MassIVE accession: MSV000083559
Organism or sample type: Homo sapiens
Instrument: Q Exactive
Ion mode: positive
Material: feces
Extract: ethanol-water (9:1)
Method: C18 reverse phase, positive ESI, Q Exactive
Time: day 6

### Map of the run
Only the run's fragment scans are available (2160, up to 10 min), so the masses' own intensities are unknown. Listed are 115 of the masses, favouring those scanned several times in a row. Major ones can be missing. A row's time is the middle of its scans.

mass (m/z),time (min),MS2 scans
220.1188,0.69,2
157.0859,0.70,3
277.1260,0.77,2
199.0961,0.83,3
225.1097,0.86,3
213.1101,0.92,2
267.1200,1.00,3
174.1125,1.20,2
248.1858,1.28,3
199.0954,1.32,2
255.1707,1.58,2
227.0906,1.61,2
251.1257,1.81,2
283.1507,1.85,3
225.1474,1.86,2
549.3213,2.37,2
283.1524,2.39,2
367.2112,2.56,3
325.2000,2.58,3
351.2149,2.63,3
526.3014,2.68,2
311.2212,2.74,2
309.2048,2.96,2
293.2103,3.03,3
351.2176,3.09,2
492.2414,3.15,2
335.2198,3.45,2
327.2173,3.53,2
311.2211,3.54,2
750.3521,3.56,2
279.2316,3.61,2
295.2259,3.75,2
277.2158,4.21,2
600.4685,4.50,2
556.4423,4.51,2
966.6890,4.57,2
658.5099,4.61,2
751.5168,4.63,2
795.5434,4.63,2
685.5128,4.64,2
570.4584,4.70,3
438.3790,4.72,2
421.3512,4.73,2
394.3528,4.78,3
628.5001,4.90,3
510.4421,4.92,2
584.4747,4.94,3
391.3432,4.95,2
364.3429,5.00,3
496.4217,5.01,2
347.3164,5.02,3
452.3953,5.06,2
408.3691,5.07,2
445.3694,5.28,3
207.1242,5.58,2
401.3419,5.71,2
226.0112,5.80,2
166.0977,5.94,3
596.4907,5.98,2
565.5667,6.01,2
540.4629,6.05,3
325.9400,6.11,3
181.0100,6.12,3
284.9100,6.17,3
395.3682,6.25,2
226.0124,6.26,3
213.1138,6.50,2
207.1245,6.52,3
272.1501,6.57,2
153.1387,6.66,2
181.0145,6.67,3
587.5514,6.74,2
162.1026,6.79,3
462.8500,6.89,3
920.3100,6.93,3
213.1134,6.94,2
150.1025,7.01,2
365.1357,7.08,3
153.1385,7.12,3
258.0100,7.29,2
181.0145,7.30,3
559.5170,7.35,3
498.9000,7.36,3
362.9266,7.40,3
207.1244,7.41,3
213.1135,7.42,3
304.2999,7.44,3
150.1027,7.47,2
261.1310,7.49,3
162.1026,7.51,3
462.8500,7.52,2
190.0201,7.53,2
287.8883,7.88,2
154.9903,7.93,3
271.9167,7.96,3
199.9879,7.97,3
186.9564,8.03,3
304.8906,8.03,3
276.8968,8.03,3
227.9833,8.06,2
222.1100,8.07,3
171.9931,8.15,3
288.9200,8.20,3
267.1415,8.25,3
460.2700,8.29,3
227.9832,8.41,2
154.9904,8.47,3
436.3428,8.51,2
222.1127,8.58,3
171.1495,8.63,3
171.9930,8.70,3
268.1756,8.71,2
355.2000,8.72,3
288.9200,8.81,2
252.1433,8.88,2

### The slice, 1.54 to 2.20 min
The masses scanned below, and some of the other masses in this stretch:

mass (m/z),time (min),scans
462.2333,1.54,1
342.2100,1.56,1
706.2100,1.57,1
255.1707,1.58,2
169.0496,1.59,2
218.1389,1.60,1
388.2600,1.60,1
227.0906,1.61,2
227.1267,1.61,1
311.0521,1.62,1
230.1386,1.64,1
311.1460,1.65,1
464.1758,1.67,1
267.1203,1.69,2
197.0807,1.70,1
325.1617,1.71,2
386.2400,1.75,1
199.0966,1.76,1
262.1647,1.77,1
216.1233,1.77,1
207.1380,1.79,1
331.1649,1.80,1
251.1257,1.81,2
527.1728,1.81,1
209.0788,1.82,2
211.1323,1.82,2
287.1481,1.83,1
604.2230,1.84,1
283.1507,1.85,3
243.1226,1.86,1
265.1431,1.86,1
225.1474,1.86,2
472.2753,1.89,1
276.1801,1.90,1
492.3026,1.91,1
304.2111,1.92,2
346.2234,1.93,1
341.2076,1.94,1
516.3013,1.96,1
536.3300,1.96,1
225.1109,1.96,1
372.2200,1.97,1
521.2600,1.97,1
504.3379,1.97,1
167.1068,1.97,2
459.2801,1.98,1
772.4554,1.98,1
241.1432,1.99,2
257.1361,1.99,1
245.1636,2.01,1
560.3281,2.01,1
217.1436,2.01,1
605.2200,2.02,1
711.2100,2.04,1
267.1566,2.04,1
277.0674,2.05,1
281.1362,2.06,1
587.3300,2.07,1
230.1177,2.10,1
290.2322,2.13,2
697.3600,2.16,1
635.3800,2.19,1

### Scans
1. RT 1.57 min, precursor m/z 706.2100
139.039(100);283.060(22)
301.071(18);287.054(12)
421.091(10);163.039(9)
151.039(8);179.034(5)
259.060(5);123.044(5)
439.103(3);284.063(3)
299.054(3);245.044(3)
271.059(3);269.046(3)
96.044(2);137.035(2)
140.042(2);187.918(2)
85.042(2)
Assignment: Ion formula probably C36H36NO14+.
Peak assignments: 123.044 C7H7O2+ | 139.039 C7H7O3+ | 151.039 C8H7O3+ | 163.039 C9H7O3+ | 179.034 C9H7O4+ | 259.060 C14H11O5+ | 283.060 C16H11O5+ | 287.054 C15H11O6+ | 301.071 C16H13O6+ | 421.091 C23H17O8+

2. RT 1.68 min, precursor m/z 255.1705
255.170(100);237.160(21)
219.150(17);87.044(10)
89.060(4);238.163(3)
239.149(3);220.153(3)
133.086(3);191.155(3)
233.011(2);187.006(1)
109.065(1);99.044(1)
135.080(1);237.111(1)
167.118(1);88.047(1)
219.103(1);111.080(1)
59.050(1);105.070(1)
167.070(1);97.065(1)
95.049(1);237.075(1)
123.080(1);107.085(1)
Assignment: Ion formula probably C13H23N2O3+.
Peak assignments: 87.044 C4H7O2+ loss of C9H16N2O | 99.044 C5H7O2+ loss of C8H16N2O | 109.065 C7H9O+ loss of C6H14N2O2 | 135.080 C9H11O+ loss of C4H12N2O2 | 191.155 C12H19N2+ loss of CH2O2 + H2O | 219.150 C13H19N2O+ loss of 2 H2O | 237.160 C13H21N2O2+ loss of H2O | 255.170 precursor

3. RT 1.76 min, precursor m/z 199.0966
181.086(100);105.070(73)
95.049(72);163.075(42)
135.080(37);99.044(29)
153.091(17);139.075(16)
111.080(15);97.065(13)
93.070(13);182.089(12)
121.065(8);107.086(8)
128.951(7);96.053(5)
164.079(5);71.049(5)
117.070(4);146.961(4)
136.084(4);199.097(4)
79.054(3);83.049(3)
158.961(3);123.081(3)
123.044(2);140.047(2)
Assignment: Level 3: related to the [M+H]+ ion of a known compound, CC=CC(CC(=O)O)CC(=O)O, with +C2H2 (+26.0157 Da). So [M+H]+ of C10H14O4. The formula is firmer than the structure.
Peak assignments: 79.054 C6H7+ loss of C4H8O4 | 95.049 C6H7O+ loss of C4H8O3 | 105.070 C8H9+ loss of C2H6O4 | 107.086 C8H11+ loss of C2H4O4 | 111.080 C7H11O+ loss of C3H4O3 | 117.070 C9H9+ | 121.065 C8H9O+ loss of C2H6O3 | 123.044 C7H7O2+ loss of C3H8O2 | 135.080 C9H11O+ loss of CH2O2 + H2O | 139.075 C8H11O2+ loss of C2H4O2 | 153.091 C9H13O2+ loss of CH2O2 | 163.075 C10H11O2+ loss of 2 H2O | 181.086 C10H13O3+ loss of H2O | 199.097 precursor

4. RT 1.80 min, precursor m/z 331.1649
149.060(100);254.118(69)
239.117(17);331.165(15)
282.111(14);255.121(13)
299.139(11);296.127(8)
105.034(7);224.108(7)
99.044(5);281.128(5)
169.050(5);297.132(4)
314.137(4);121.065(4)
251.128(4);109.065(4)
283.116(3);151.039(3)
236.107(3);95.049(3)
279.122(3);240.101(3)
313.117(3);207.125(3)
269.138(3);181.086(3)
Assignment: Composition C18H23N2O4+; not identified further.
Peak assignments: 99.044 C5H7O2+ | 105.034 C7H5O+ | 149.060 C9H9O2+ loss of C9H14N2O2 | 169.050 C8H9O4+ loss of C10H14N2 | 224.108 C15H14NO+ loss of C3H9NO3 | 239.117 C15H15N2O+ loss of C3H8O3 | 254.118 C16H16NO2+ loss of C2H7NO2 | 281.128 C17H17N2O2+ | 282.111 C17H16NO3+ | 296.127 C18H18NO3+ loss of H2O + NH3 | 299.139 C17H19N2O3+ loss of CH4O | 314.137 C18H20NO4+ loss of NH3 | 331.165 precursor

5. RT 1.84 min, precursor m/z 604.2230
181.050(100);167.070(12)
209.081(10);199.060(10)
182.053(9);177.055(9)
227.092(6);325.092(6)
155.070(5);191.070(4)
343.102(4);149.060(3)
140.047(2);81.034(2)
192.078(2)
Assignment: Ion C26H38NO15+, likely [M+NH4]+ of C26H34O15; structure open. Likely class: Tannins.
Ranked candidates for C26H34O15 [M+NH4]+: COc1cc(C(=O)OCC2OC(OC(CO)C(O)c3cc(OC)c(O)c(OC)c3)C(O)C(O)C2O)cc(OC)c1O (45%) | COc1cc(C(=O)OCC2OC(Oc3c(OC)cc(C(O)C(O)CO)cc3OC)C(O)C(O)C2O)cc(OC)c1O (in silico) (10%) | other (45%)
Peak assignments: 155.070 C8H11O3+ | 167.070 C9H11O3+ | 177.055 C10H9O3+ | 181.050 C9H9O4+ | 191.070 C11H11O3+ | 199.060 C9H11O5+ | 209.081 C11H13O4+ | 227.092 C11H15O5+ | 325.092 C15H17O8+ | 343.102 C15H19O9+

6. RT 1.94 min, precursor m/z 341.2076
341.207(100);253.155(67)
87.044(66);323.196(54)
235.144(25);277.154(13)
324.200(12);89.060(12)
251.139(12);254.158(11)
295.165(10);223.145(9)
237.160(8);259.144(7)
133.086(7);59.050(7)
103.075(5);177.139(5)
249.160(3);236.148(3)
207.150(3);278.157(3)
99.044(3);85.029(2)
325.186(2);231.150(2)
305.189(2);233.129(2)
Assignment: Best formula C17H28N2O5 as [M+H]+; not identified further.
Peak assignments: 59.050 C3H7O+ | 87.044 C4H7O2+ | 103.075 C5H11O2+ | 177.139 C11H17N2+ loss of C6H12O5 | 207.150 C12H19N2O+ loss of C5H10O4 | 223.145 C12H19N2O2+ loss of C5H10O3 | 235.144 C13H19N2O2+ loss of C4H10O3 | 237.160 C13H21N2O2+ loss of C4H8O3 | 249.160 C14H21N2O2+ loss of C3H8O3 | 251.139 C13H19N2O3+ loss of C4H10O2 | 253.155 C13H21N2O3+ loss of C4H8O2 | 259.144 C15H19N2O2+ | 277.154 C15H21N2O3+ | 295.165 C15H23N2O4+ loss of C2H6O | 323.196 C17H27N2O4+ loss of H2O | 341.207 precursor

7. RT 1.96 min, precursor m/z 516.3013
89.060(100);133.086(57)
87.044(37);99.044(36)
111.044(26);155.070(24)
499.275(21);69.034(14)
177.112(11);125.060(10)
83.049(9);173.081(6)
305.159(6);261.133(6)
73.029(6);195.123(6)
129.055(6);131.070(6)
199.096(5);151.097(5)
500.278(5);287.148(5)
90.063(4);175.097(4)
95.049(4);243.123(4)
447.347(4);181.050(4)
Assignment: Ion formula probably C22H46NO12+.
Ranked candidates for C22H42O12 [M+NH4]+: OCCOCCOCCOCCOC1COC2C(OCCOCCOCCOCCO)COC12 (28%) | O=C(CCCCC(=O)OCCOCCOCCOCCO)OCCOCCOCCOCCO (6%) | OCCOCCOCCOCCOCCOC1COC2C(OCCOCCOCCO)COC12 (in silico) (3%) | other (63%)
Peak assignments: 69.034 C4H5O+ | 73.029 C3H5O2+ | 83.049 C5H7O+ | 87.044 C4H7O2+ | 89.060 C4H9O2+ | 95.049 C6H7O+ | 99.044 C5H7O2+ | 111.044 C6H7O2+ | 125.060 C7H9O2+ | 129.055 C6H9O3+ | 131.070 C6H11O3+ | 133.086 C6H13O3+ | 151.097 C6H15O4+ | 155.070 C8H11O3+ | 173.081 C8H13O4+ | 175.097 C8H15O4+ | 177.112 C8H17O4+ | 195.123 C8H19O5+ | 199.096 C10H15O4+ | 261.133 C12H21O6+ | 499.275 C22H43O12+ loss of NH3

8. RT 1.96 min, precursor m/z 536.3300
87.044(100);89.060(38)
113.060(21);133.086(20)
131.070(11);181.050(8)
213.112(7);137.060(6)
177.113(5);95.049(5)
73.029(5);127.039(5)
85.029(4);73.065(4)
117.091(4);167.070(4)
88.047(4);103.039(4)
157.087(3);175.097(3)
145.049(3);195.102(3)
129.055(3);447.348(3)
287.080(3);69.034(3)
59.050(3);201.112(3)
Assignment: Ion C22H50NO13+, likely [M+NH4]+ of C22H46O13; structure open.
Peak assignments: 73.029 C3H5O2+ | 73.065 C4H9O+ | 85.029 C4H5O2+ | 87.044 C4H7O2+ | 89.060 C4H9O2+ | 95.049 C6H7O+ | 113.060 C6H9O2+ | 117.091 C6H13O2+ | 127.039 C6H7O3+ | 131.070 C6H11O3+ | 133.086 C6H13O3+ | 137.060 C8H9O2+ | 177.113 C8H17O4+ | 181.050 C9H9O4+ | 213.112 C11H17O4+

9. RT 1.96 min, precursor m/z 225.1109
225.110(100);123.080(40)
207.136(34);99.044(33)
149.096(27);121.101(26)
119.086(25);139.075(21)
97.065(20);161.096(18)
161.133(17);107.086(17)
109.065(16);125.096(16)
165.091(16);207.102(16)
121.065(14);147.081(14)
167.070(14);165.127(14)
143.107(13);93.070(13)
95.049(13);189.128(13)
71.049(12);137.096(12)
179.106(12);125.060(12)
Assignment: Precursor loses CH2O2 to 179.106, C2H4O2 to 165.091, CH2O2 + H2O to 161.096. Small ions: 121.101 C9H13+, 119.086 C9H11+, 107.086 C8H11+, 93.070 C7H9+.

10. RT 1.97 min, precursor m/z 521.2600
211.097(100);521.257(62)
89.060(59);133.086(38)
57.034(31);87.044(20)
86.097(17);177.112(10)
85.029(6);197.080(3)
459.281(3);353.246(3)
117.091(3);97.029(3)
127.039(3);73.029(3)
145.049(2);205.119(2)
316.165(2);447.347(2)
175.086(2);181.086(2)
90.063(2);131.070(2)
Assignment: Small ions: 89.060 C4H9O2+, 87.044 C4H7O2+, 86.097 C5H12N+, 85.029 C4H5O2+, 57.034 C3H5O+. Often a marker: 89.060 (polyethylene glycol unit), 86.097 (leucine or isoleucine immonium); isomers are possible.

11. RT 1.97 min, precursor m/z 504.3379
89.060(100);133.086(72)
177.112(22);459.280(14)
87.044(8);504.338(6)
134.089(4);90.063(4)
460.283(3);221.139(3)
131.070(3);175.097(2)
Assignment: Tentatively CCOCCOCCOCCOCCOCCOCCOCCOCCOCCOCCO (C22H46O11, [M+NH4]+). Likely class: Organooxygen compounds.
Ranked candidates for C22H46O11 [M+NH4]+: CCOCCOCCOCCOCCOCCOCCOCCOCCOCCOCCO (64%) | OCCOCCOCCOCCOCCCCOCCOCCOCCOCCOCCO (3%) | other (33%)
Peak assignments: 87.044 C4H7O2+ | 89.060 C4H9O2+ | 133.086 C6H13O3+ | 177.112 C8H17O4+ | 459.280 C20H43O11+ loss of C2H7N | 504.338 precursor

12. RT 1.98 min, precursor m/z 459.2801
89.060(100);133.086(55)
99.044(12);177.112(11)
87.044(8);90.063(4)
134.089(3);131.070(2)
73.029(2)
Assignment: [M+H]+ of C20H42O11, probably decaethylene glycol, OCCOCCOCCOCCOCCOCCOCCOCCOCCOCCO. Likely class: Organooxygen compounds.
Ranked candidates for C20H42O11 [M+H]+: decaethylene glycol, OCCOCCOCCOCCOCCOCCOCCOCCOCCOCCO (77%) | other (23%)
Peak assignments: 87.044 C4H7O2+ | 89.060 C4H9O2+ (*CCOCCO) | 99.044 C5H7O2+ | 133.086 C6H13O3+ (*CCOCCOCCO) | 177.112 C8H17O4+ (*CCOCCOCCOCCO)

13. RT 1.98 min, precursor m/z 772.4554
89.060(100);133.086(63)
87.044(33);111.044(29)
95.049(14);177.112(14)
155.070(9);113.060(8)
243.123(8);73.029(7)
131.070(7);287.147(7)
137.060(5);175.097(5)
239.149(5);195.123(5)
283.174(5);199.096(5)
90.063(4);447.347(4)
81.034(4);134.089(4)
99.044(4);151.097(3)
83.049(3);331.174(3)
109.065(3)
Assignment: Small ions: 89.060 C4H9O2+, 87.044 C4H7O2+, 73.029 C3H5O2+. Often a marker: 89.060 (polyethylene glycol unit); isomers are possible.

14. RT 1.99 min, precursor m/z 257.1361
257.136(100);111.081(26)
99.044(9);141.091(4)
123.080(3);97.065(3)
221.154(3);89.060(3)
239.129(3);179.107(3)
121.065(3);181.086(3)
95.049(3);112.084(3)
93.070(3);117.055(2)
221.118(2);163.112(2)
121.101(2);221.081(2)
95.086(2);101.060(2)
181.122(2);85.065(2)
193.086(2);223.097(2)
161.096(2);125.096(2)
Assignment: Ion C11H22NaO5+, likely [M+Na]+ of C11H22O5; structure open. This ion alone may not settle the call.
Peak assignments: 85.065 C5H9O+ loss of C6H13NaO4 | 89.060 C4H9O2+ loss of C7H13NaO3 | 93.070 C7H9+ | 95.049 C6H7O+ | 95.086 C7H11+ | 97.065 C6H9O+ | 99.044 C5H7O2+ | 101.060 C5H9O2+ loss of C6H13NaO3 | 111.081 C7H11O+ | 117.055 C5H9O3+ loss of C6H13NaO2 | 121.065 C8H9O+ | 121.101 C9H13+ | 123.080 C8H11O+ | 125.096 C8H13O+ | 141.091 C8H13O2+ | 161.096 C11H13O+ | 163.112 C11H15O+ | 179.107 C11H15O2+ | 181.122 C11H17O2+ | 257.136 precursor

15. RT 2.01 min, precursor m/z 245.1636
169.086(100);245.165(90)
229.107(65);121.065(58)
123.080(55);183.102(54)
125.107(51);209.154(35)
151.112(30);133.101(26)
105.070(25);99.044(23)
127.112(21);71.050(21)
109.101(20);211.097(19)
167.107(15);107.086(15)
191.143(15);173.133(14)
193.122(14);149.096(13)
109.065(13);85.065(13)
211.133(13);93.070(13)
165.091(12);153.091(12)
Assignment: Ion formula probably C15H21N2O+. A better scan would help confirm this.
Peak assignments: 71.050 C4H7O+ loss of C11H14N2 | 85.065 C5H9O+ loss of C10H12N2 | 93.070 C7H9+ loss of C8H12N2O | 105.070 C8H9+ loss of C7H12N2O | 107.086 C8H11+ loss of C7H10N2O | 109.065 C7H9O+ loss of C8H12N2 | 109.101 C8H13+ loss of C7H8N2O | 121.065 C8H9O+ loss of C7H12N2 | 123.080 C8H11O+ loss of C7H10N2 | 125.107 C7H13N2+ loss of C8H8O | 127.112 C8H15O+ loss of C7H6N2 | 133.101 C10H13+ loss of C5H8N2O | 149.096 C10H13O+ loss of C5H8N2 | 151.112 C10H15O+ loss of C5H6N2 | 173.133 C13H17+ loss of C2H4N2O | 191.143 C13H19O+ loss of C2H2N2 | 245.165 precursor

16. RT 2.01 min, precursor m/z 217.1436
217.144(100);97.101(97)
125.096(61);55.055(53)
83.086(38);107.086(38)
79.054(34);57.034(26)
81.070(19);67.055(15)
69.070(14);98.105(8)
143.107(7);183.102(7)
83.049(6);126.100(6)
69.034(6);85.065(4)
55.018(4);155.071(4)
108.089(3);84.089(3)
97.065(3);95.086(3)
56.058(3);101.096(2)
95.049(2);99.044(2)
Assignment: Tentatively the lipid MG 8:0;O (C11H22O5, [M+H-H2O]+).
Peak assignments: 55.055 C4H7+ loss of C7H14O4 | 57.034 C3H5O+ loss of C8H16O3 | 67.055 C5H7+ loss of C6H14O4 | 69.034 C4H5O+ loss of C7H16O3 | 69.070 C5H9+ loss of C6H12O4 | 79.054 C6H7+ | 81.070 C6H9+ loss of C5H12O4 | 83.049 C5H7O+ loss of C6H14O3 | 83.086 C6H11+ loss of C5H10O4 | 85.065 C5H9O+ loss of C6H12O3 | 97.101 C7H13+ loss of C4H8O4 | 107.086 C8H11+ | 125.096 C8H13O+ loss of C3H8O3 | 143.107 C8H15O2+ loss of C3H6O2 | 183.102 C10H15O3+ | 217.144 precursor

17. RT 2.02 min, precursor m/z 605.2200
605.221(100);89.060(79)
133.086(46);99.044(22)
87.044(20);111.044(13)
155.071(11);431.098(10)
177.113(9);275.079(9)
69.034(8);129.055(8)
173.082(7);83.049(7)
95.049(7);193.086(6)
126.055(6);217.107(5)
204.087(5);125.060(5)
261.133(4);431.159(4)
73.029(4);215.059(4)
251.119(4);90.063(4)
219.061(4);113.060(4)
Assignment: [M+Na]+ of C28H38O13; a weak lead is Lyoniresinol 9'-glucoside, COc1cc(C2c3c(cc(OC)c(O)c3OC)CC(CO)C2COC2OC(CO)C(O)C(O)C2O)cc(OC)c1O or something close to it. A better scan would help confirm this.
Ranked candidates for C28H38O13 [M+Na]+: Lyoniresinol 9'-glucoside, COc1cc(C2c3c(cc(OC)c(O)c3OC)CC(CO)C2COC2OC(CO)C(O)C(O)C2O)cc(OC)c1O (23%) | Lyoniresinol 9-glucoside, COc1cc(C2c3c(cc(OC)c(O)c3OC)CC(COC3OC(CO)C(O)C(O)C3O)C2CO)cc(OC)c1O (4%) | COc1cc(C2c3c(cc(OC)c(O)c3OC)CC(CO)C2C2(OC)OC(CO)C(O)C(O)C2O)cc(OC)c1O (3%) | other (70%)
Peak assignments: 69.034 C4H5O+ | 73.029 C3H5O2+ | 83.049 C5H7O+ | 87.044 C4H7O2+ | 89.060 C4H9O2+ | 95.049 C6H7O+ | 99.044 C5H7O2+ | 111.044 C6H7O2+ | 113.060 C6H9O2+ | 125.060 C7H9O2+ | 129.055 C6H9O3+ | 133.086 C6H13O3+ | 155.071 C8H11O3+ | 173.082 C8H13O4+ | 177.113 C8H17O4+ | 193.086 C11H13O3+ | 217.107 C10H17O5+ | 261.133 C12H21O6+ | 431.098 C19H20NaO10+ loss of C9H18O3 | 605.221 precursor

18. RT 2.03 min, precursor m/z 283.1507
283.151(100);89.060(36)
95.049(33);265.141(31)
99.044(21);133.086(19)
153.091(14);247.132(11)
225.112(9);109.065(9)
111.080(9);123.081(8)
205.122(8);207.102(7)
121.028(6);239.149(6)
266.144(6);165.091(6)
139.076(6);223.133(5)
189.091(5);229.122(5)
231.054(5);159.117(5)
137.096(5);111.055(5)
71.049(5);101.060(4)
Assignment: Ion C13H24NaO5+, likely [M+Na]+ of C13H24O5; structure open. A better scan would help confirm this.
Peak assignments: 71.049 C4H7O+ | 89.060 C4H9O2+ loss of C9H15NaO3 | 95.049 C6H7O+ | 99.044 C5H7O2+ loss of C8H17NaO3 | 101.060 C5H9O2+ loss of C8H15NaO3 | 109.065 C7H9O+ | 111.080 C7H11O+ loss of C6H13NaO4 | 121.028 C7H5O2+ | 123.081 C8H11O+ | 133.086 C6H13O3+ loss of C7H11NaO2 | 137.096 C9H13O+ | 139.076 C8H11O2+ | 153.091 C9H13O2+ | 159.117 C12H15+ | 165.091 C10H13O2+ | 205.122 C13H17O2+ | 223.133 C13H19O3+ | 265.141 C13H22NaO4+ loss of H2O | 283.151 precursor

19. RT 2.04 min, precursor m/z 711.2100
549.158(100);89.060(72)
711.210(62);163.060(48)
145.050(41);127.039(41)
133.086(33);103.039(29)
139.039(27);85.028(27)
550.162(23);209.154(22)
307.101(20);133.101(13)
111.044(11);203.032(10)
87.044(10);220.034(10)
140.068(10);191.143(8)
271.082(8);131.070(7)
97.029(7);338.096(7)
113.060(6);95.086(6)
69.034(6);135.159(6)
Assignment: Ion C30H40NaO18+, likely [M+Na]+ of C30H40O18; structure open. A better scan would help confirm this.
Ranked candidates for C30H40O18 [M+Na]+: COc1cc(C(=O)OCC2OC(Oc3c(OC)cc(CO)cc3OC)C(O)C(O)C2O)cc(OC)c1OC1OC(CO)C(O)C(O)C1O (in silico) (8%) | COc1cc(OC2OC(COC(=O)c3cc(OC)c(OC4OC(CO)C(O)C(O)C4O)c(OC)c3)C(O)C(O)C2O)cc(OC)c1OC (in silico) (7%) | other (85%)
Peak assignments: 69.034 C4H5O+ | 85.028 C4H5O2+ | 87.044 C4H7O2+ | 89.060 C4H9O2+ | 95.086 C7H11+ | 97.029 C5H5O2+ | 103.039 C4H7O3+ | 111.044 C6H7O2+ | 113.060 C6H9O2+ | 127.039 C6H7O3+ | 131.070 C6H11O3+ | 133.086 C6H13O3+ | 133.101 C10H13+ | 139.039 C7H7O3+ | 145.050 C6H9O4+ | 163.060 C6H11O5+ | 191.143 C13H19O+ | 203.032 C9H8NaO4+ | 209.154 C13H21O2+ | 271.082 C12H15O7+ | 549.158 C24H30NaO13+ loss of C6H10O5 | 711.210 precursor

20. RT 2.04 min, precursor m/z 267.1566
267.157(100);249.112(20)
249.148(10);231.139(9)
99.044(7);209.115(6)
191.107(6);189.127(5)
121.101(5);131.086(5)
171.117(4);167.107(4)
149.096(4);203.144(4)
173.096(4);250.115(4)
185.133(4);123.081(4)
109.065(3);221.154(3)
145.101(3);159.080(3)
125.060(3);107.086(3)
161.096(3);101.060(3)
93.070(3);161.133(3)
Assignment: Ion formula probably C13H24NaO4+. A better scan would help confirm this.
Peak assignments: 93.070 C7H9+ | 99.044 C5H7O2+ loss of C8H17NaO2 | 101.060 C5H9O2+ loss of C8H15NaO2 | 107.086 C8H11+ | 109.065 C7H9O+ | 121.101 C9H13+ | 123.081 C8H11O+ | 125.060 C7H9O2+ | 131.086 C10H11+ | 145.101 C11H13+ | 149.096 C10H13O+ | 161.096 C11H13O+ | 161.133 C12H17+ | 167.107 C10H15O2+ | 171.117 C13H15+ | 189.127 C13H17O+ | 209.115 C10H18NaO3+ loss of C3H6O | 267.157 precursor

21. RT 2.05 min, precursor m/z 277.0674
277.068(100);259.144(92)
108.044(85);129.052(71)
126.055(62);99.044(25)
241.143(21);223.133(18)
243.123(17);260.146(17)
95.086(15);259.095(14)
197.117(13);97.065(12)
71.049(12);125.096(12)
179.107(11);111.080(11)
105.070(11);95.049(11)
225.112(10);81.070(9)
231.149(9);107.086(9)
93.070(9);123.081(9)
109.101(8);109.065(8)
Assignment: Composition C12H14NaO6+; not identified further. A better scan would help confirm this.

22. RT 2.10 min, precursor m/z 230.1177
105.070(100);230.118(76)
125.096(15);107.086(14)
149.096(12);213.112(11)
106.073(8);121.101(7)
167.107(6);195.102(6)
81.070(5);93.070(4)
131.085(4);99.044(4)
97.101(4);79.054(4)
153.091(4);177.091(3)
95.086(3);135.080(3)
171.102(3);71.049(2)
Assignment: Composition C14H16NO2+; not identified further.
Peak assignments: 81.070 C6H9+ loss of C8H7NO2 | 93.070 C7H9+ loss of C7H7NO2 | 105.070 C8H9+ loss of C6H7NO2 | 107.086 C8H11+ loss of C6H5NO2 | 121.101 C9H13+ loss of C5H3NO2 | 125.096 C8H13O+ loss of C6H3NO | 149.096 C10H13O+ loss of C4H3NO | 230.118 precursor

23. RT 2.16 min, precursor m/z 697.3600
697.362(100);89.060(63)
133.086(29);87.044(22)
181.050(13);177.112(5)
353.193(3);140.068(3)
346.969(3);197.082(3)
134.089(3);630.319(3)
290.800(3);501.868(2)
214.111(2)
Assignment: Ion C30H58NaO16+, likely [M+Na]+ of C30H58O16; structure open. This ion alone may not settle the call.
Peak assignments: 87.044 C4H7O2+ | 89.060 C4H9O2+ | 133.086 C6H13O3+ | 177.112 C8H17O4+ | 181.050 C9H9O4+ | 197.082 C10H13O4+ | 697.362 precursor

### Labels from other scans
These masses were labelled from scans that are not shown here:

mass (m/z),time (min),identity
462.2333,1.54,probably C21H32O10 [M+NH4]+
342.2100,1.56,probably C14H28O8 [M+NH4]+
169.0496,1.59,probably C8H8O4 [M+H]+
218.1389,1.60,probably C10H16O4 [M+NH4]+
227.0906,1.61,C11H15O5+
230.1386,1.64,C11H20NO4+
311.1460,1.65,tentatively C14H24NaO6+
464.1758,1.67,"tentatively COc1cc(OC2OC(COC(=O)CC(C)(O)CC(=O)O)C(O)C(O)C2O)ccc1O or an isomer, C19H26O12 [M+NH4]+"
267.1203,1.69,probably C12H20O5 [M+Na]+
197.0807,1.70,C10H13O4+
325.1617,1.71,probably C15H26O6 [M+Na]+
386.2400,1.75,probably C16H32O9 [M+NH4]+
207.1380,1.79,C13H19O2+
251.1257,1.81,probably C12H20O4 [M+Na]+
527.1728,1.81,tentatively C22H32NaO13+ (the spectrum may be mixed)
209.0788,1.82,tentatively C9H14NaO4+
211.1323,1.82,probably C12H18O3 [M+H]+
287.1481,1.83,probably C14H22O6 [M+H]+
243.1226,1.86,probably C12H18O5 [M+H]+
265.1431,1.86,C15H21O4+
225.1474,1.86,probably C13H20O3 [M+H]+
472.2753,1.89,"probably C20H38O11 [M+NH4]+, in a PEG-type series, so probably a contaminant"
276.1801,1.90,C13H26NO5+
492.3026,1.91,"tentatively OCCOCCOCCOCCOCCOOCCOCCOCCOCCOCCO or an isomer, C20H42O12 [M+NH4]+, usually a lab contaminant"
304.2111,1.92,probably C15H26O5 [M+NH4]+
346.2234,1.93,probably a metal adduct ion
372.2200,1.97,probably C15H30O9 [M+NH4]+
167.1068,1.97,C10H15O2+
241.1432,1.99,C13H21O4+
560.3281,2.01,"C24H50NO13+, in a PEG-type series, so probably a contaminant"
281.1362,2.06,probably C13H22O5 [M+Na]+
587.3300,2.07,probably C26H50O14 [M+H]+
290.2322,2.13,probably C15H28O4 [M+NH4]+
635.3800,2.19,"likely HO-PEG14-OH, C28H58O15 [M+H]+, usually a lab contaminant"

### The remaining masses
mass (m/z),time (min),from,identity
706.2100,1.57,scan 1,tentatively C36H36NO14+
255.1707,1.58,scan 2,tentatively C13H23N2O3+
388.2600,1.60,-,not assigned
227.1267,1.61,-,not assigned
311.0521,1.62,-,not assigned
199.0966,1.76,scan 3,probably C10H14O4 [M+H]+
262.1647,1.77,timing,probably [M+NH4]+ of the molecule that gives 267.1203 (C12H20O5)
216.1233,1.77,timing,probably [M+NH4]+ of the molecule that gives 199.0966 (C10H14O4)
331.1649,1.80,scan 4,C18H23N2O4+
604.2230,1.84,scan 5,probably C26H34O15 [M+NH4]+
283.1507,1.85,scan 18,probably C13H24O5 [M+Na]+
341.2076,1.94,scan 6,probably C17H28N2O5 [M+H]+
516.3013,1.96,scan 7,"tentatively C22H46NO12+, in a PEG-type series, so probably a contaminant"
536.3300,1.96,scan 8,"probably C22H46O13 [M+NH4]+, in a PEG-type series, so probably a contaminant"
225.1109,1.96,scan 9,not assigned
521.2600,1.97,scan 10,not assigned
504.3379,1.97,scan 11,"tentatively CCOCCOCCOCCOCCOCCOCCOCCOCCOCCOCCO, C22H46O11 [M+NH4]+, usually a lab contaminant"
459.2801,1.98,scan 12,"likely decaethylene glycol, C20H42O11 [M+H]+, usually a lab contaminant"
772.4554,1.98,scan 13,not assigned
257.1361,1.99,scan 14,probably C11H22O5 [M+Na]+
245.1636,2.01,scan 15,tentatively C15H21N2O+
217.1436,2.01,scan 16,"tentatively MG 8:0;O, C11H22O5 [M+H-H2O]+"
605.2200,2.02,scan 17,"tentatively Lyoniresinol 9'-glucoside or an isomer, C28H38O13 [M+Na]+"
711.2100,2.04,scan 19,probably C30H40O18 [M+Na]+
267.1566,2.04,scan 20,tentatively C13H24NaO4+
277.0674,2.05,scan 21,probably C12H14NaO6+
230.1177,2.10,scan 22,C14H16NO2+
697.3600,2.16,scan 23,probably C30H58O16 [M+Na]+

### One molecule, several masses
- At 1.69 min, 2 masses probably come from one molecule, C12H20O5: 267.1203 [M+Na]+ and 262.1647 [M+NH4]+.
- At 1.76 min, 2 masses probably come from one molecule, C10H14O4: 199.0966 [M+H]+ and 216.1233 [M+NH4]+.